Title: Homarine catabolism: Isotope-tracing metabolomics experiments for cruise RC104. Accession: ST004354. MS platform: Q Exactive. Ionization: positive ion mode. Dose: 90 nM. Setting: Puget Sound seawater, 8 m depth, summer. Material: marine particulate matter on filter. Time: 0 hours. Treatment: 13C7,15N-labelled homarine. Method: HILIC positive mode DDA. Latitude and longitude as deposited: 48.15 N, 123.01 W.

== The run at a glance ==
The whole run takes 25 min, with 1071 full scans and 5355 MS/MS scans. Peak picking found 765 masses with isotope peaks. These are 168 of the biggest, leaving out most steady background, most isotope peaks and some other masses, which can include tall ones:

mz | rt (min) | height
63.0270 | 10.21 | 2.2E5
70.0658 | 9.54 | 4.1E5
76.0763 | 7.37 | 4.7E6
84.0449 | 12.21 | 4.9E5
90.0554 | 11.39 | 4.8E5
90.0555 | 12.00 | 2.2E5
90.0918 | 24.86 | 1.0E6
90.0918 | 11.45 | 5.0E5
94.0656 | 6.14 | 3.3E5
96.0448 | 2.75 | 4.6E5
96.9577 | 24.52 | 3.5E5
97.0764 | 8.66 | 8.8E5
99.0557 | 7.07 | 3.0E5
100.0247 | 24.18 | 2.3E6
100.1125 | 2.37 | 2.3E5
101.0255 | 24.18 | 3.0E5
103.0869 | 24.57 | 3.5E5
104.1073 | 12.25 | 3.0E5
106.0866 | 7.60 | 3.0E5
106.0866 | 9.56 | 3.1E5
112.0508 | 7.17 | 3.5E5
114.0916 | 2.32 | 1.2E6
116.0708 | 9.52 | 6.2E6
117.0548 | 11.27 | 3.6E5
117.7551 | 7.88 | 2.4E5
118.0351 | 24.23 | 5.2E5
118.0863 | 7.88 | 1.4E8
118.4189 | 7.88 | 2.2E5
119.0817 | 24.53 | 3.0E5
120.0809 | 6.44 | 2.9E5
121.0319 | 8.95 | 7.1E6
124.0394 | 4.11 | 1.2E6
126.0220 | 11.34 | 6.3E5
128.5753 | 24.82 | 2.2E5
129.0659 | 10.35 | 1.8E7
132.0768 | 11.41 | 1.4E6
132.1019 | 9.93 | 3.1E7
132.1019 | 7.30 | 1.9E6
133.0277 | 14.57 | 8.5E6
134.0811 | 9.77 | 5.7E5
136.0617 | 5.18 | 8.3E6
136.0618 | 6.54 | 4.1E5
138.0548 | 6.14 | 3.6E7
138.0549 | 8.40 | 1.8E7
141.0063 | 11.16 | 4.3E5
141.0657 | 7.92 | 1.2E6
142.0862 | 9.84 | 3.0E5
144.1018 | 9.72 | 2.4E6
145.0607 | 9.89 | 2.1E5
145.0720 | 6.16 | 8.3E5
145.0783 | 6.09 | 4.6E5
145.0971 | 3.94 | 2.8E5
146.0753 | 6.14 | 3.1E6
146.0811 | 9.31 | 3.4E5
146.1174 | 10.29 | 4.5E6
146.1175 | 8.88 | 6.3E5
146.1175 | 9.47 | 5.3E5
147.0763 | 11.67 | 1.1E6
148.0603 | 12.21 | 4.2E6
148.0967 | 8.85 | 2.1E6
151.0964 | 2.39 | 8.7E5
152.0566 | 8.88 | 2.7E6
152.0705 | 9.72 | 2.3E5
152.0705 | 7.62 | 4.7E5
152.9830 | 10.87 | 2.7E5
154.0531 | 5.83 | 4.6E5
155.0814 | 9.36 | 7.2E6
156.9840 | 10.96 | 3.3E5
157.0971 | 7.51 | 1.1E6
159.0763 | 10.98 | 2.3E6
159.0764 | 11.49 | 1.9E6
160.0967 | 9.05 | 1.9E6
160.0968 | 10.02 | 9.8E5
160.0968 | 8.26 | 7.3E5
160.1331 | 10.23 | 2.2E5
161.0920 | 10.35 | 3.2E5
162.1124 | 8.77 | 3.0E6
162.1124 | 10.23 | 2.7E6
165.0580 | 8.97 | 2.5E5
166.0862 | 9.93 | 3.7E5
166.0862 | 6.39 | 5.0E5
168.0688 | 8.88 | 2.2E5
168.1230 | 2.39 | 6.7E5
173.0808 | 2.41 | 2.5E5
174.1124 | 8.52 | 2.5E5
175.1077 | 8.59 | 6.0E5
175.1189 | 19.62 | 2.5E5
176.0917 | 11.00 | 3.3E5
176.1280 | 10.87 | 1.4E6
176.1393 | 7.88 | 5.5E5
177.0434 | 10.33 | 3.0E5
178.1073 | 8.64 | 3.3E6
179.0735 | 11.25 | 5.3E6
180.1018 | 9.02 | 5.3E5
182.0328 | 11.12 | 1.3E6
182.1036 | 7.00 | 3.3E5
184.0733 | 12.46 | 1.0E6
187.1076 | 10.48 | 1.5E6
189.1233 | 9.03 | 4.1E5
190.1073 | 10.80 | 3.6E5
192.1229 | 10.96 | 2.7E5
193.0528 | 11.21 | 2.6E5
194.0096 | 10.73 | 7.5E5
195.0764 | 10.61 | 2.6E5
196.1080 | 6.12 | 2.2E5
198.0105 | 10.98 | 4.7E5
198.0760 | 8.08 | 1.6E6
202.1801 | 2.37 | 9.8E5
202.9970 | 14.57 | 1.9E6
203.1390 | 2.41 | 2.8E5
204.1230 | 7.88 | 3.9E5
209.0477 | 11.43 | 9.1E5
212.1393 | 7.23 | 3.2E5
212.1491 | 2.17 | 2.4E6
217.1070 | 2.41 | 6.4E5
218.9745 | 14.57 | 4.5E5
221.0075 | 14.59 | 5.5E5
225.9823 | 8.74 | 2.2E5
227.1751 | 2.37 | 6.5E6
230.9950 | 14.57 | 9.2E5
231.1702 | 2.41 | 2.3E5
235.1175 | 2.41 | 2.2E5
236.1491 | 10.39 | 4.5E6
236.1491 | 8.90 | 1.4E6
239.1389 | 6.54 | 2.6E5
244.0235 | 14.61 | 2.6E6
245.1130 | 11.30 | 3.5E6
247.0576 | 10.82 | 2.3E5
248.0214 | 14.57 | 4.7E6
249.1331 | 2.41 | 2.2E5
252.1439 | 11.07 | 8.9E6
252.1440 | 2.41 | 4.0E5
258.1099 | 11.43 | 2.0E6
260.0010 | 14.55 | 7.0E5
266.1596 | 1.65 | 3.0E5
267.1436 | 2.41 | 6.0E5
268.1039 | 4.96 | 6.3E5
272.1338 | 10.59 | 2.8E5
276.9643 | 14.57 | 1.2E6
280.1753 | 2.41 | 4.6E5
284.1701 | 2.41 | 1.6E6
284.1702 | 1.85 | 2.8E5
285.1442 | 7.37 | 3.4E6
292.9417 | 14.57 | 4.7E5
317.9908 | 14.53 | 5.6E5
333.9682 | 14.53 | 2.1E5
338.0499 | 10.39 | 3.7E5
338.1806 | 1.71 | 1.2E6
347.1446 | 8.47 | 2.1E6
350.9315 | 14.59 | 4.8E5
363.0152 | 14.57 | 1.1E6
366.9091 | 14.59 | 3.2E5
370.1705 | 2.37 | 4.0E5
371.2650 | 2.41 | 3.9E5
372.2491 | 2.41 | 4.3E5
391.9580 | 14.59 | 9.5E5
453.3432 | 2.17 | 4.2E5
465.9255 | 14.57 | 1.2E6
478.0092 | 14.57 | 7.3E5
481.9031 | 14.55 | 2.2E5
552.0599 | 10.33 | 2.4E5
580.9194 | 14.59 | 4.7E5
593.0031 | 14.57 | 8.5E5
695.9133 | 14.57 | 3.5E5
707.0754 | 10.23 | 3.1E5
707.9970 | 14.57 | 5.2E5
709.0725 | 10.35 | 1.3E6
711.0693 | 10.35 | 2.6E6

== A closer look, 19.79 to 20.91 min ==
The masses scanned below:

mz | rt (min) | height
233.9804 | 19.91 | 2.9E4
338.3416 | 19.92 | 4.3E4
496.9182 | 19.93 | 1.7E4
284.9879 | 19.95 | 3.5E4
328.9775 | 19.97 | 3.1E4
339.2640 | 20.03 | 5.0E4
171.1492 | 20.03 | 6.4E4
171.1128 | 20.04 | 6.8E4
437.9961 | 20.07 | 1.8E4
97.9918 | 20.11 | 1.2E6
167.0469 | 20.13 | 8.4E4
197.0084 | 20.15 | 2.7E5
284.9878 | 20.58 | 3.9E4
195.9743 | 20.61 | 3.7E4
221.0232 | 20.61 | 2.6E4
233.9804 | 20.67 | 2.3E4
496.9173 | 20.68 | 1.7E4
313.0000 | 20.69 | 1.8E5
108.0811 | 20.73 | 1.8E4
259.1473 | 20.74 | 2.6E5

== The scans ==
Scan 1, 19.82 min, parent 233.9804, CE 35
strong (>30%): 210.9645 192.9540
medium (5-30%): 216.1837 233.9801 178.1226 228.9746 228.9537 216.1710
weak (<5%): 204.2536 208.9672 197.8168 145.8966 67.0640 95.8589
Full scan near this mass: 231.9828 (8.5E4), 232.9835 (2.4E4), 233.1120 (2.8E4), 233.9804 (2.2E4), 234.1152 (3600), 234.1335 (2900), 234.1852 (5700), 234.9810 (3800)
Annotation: Likely inorganic or metal-containing ion. Estimated probability 0.80.

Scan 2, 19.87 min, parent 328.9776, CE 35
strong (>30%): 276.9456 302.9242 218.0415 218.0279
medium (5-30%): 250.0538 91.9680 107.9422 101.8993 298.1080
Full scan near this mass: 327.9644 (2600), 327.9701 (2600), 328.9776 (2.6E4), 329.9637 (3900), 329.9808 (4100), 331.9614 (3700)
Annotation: Likely inorganic or metal-containing ion. A better scan would help confirm this. Estimated probability 0.78.

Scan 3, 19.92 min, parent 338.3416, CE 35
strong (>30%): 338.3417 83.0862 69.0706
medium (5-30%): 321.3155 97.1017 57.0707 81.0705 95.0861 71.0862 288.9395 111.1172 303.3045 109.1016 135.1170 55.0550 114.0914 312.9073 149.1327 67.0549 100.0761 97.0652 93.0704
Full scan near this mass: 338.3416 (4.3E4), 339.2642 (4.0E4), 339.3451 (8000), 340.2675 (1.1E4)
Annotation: Probably FA 22:1 amide, C22H43NO, as [M+H]+. Estimated probability 0.84.
Peak assignments:
338.3417 precursor
321.3155 C22H41O+ (loss of NH3)
149.1327 C11H17+
135.1170 C10H15+
114.0914 C6H12NO+
111.1172 C8H15+
109.1016 C8H13+
100.0761 C5H10NO+
97.1017 C7H13+
97.0652 C6H9O+
95.0861 C7H11+
93.0704 C7H9+
83.0862 C6H11+
81.0705 C6H9+
71.0862 C5H11+
69.0706 C5H9+
67.0549 C5H7+
57.0707 C4H9+
55.0550 C4H7+

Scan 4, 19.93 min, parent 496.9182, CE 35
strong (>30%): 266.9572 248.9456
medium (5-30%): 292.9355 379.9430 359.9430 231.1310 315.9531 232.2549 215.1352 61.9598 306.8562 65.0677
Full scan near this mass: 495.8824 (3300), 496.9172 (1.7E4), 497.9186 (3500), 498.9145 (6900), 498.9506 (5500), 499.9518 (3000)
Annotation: Likely inorganic or metal-containing ion. Estimated probability 0.65.

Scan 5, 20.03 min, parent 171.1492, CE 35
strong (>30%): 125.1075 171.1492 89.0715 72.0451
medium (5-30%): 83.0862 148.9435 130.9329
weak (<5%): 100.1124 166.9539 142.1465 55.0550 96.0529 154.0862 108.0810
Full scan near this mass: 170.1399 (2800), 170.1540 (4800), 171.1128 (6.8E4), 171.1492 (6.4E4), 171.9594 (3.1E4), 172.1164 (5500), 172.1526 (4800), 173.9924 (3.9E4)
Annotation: Ion C9H19N2O+, likely [M+H]+ of C9H18N2O; structure open. Estimated probability 0.80. The spectrum may be mixed.
Peak assignments:
171.1492 precursor
125.1075 C7H13N2+ (loss of C2H6O)
100.1124 C6H14N+ (loss of C3H5NO)
89.0715 C3H9N2O+ (loss of C6H10)
83.0862 C6H11+ (loss of C3H8N2O)
72.0451 C3H6NO+ (loss of C6H13N)

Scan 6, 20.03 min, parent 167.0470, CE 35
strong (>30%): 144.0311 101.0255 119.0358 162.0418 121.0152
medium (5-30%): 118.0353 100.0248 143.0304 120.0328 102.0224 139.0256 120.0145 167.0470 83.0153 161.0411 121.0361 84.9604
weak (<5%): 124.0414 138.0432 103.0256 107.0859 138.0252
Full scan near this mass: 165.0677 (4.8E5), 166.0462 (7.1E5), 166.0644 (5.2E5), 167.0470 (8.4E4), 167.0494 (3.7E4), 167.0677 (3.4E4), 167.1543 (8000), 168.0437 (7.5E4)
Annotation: No formula scored well. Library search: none. The spectrum may be mixed.

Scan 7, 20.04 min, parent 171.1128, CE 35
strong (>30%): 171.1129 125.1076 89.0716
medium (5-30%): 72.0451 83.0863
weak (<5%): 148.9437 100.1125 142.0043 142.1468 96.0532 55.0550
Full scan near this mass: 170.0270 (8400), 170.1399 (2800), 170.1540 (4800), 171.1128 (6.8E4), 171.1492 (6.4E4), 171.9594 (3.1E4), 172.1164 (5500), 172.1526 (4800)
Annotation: Ion C8H15N2O2+, likely [M+H]+ of C8H14N2O2; structure open. Estimated probability 0.83. The spectrum may be mixed.
Peak assignments:
171.1129 precursor
125.1076 C7H13N2+ (loss of CH2O2)
100.1125 C6H14N+ (loss of C2HNO2)
89.0716 C3H9N2O+ (loss of C5H6O)
83.0863 C6H11+ (loss of C2H4N2O2)
72.0451 C3H6NO+ (loss of C5H9NO)

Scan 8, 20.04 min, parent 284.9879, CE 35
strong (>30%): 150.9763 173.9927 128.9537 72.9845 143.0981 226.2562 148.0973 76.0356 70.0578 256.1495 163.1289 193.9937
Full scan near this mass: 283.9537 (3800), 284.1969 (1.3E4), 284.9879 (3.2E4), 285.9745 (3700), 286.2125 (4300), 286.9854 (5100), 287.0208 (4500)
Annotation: Likely inorganic or metal-containing ion. A better scan would help confirm this. Estimated probability 0.78.

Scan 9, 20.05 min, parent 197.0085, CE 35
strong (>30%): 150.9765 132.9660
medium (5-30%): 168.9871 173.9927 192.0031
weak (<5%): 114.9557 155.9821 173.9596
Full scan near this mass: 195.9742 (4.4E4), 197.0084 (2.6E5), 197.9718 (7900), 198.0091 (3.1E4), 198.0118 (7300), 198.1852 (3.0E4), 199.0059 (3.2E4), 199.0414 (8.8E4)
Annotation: Likely inorganic or metal-containing ion. Estimated probability 0.80.

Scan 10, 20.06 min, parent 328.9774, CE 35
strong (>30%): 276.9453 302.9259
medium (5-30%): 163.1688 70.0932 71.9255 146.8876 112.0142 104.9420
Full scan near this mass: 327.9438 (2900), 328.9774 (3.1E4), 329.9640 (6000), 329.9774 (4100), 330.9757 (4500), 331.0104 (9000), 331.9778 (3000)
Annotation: Likely inorganic or metal-containing ion. Estimated probability 0.65.

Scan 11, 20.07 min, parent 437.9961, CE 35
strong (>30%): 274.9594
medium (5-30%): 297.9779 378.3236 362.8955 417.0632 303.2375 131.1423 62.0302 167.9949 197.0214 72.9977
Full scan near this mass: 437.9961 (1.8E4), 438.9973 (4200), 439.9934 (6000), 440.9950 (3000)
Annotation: Likely inorganic or metal-containing ion. A better scan would help confirm this. Estimated probability 0.78.

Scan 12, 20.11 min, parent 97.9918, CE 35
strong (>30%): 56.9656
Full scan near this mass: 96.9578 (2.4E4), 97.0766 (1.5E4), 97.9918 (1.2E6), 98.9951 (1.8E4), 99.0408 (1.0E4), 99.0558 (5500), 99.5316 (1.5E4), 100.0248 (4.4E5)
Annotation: Likely inorganic or metal-containing ion. A better scan would help confirm this. Estimated probability 0.78.

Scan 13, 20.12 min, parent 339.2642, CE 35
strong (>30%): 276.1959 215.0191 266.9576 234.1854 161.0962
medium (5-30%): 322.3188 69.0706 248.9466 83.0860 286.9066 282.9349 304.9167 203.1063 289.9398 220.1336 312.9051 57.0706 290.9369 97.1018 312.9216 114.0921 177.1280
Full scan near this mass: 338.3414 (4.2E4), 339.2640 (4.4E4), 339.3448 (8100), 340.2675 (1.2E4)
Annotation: Best ion formula, uncertain: C19H35N2O3+. A better scan would help confirm this.

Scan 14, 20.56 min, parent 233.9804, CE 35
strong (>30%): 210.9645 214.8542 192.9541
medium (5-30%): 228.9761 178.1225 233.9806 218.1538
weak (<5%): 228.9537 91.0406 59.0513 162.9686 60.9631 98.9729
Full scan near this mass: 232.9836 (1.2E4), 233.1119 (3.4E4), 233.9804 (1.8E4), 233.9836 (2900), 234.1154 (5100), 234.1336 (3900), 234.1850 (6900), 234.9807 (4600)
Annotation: Likely inorganic or metal-containing ion. Estimated probability 0.80. The spectrum may be mixed.

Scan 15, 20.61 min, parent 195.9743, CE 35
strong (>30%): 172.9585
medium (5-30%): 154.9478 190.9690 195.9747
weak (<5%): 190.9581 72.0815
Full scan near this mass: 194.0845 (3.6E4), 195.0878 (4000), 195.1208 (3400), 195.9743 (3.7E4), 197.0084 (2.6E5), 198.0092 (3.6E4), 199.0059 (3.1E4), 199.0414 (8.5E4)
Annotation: Likely inorganic or metal-containing ion. Estimated probability 0.80.

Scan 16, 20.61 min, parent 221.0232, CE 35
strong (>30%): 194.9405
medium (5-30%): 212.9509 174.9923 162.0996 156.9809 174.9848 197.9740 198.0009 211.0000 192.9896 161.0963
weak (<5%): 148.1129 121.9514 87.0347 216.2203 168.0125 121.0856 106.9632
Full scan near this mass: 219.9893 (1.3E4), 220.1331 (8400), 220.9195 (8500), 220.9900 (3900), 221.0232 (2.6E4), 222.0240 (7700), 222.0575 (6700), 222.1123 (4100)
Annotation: Likely inorganic or metal-containing ion. Estimated probability 0.80.

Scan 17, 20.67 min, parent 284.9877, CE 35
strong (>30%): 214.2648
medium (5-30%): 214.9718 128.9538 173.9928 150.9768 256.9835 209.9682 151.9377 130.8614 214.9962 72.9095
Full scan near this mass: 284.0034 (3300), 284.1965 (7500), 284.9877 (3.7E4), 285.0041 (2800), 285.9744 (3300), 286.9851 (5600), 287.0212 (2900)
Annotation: Likely inorganic or metal-containing ion. A better scan would help confirm this. Estimated probability 0.78.

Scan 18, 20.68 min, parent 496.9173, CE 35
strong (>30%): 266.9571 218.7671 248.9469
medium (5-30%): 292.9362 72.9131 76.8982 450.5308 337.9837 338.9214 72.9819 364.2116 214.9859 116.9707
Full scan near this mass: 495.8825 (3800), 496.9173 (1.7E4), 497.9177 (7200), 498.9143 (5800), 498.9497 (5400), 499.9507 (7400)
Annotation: Likely inorganic or metal-containing ion. Estimated probability 0.65.

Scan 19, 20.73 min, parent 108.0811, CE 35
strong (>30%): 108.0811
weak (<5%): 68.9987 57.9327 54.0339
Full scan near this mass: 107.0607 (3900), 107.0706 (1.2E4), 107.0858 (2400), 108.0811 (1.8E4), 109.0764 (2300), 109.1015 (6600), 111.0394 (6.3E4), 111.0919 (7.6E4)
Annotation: Best ion formula, uncertain: C7H10N+. Possibly formed in the source.

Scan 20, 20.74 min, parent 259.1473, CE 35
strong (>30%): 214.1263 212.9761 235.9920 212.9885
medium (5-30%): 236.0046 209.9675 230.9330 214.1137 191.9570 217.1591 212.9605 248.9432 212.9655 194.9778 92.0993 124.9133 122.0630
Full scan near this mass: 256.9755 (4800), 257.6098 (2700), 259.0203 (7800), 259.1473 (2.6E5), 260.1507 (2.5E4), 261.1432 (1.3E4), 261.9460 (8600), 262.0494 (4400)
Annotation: Likely inorganic or metal-containing ion. A better scan would help confirm this. Estimated probability 0.78.

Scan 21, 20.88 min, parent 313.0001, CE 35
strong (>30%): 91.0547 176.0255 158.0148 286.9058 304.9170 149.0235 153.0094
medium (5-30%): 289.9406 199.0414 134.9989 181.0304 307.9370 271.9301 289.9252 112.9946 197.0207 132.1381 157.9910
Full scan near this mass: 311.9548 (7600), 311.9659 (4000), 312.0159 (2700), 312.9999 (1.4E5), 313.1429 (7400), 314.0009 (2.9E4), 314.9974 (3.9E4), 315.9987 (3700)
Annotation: By mass alone: 149.0235 C8H5O3+, 91.0547 C7H7+. Often a marker: 149.0235 (phthalate), 91.0547 (benzyl or tropylium); isomers are possible. No formula scored well. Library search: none.

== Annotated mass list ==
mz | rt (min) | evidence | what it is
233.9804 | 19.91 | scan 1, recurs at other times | probably an inorganic or metal-containing ion (perhaps background, or a peak's tail)
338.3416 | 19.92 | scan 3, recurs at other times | likely FA 22:1 amide, C22H43NO [M+H]+, usually a lab contaminant (perhaps background, or a peak's tail)
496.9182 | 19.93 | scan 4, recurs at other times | probably an inorganic or metal-containing ion (perhaps background, or a peak's tail)
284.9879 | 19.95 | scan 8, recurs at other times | probably an inorganic or metal-containing ion (perhaps background, or a peak's tail)
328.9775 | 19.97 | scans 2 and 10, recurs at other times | probably an inorganic or metal-containing ion (perhaps background, or a peak's tail)
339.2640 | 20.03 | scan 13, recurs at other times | tentatively C19H35N2O3+ (perhaps background, or a peak's tail)
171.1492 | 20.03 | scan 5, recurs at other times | probably C9H18N2O [M+H]+ (the spectrum may be mixed) (perhaps background, or a peak's tail)
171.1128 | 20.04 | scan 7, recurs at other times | probably C8H14N2O2 [M+H]+ (the spectrum may be mixed) (perhaps background, or a peak's tail)
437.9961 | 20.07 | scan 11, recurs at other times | probably an inorganic or metal-containing ion (perhaps background, or a peak's tail)
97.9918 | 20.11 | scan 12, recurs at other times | probably an inorganic or metal-containing ion (perhaps background, or a peak's tail)
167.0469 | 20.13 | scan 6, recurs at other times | unassigned (perhaps background, or a peak's tail)
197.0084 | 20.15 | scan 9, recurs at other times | probably an inorganic or metal-containing ion (perhaps background, or a peak's tail)
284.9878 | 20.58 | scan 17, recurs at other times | probably an inorganic or metal-containing ion (perhaps background, or a peak's tail)
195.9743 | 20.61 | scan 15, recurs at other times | probably an inorganic or metal-containing ion (perhaps background, or a peak's tail)
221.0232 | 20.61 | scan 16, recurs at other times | probably an inorganic or metal-containing ion (perhaps background, or a peak's tail)
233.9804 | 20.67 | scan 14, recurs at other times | probably an inorganic or metal-containing ion (perhaps background, or a peak's tail)
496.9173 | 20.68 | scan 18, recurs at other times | probably an inorganic or metal-containing ion (perhaps background, or a peak's tail)
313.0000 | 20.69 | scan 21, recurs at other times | unassigned (perhaps background, or a peak's tail)
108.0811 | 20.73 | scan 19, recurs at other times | tentatively C7H10N+ (perhaps background, or a peak's tail)
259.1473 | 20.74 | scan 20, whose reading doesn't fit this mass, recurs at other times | unassigned (perhaps background, or a peak's tail)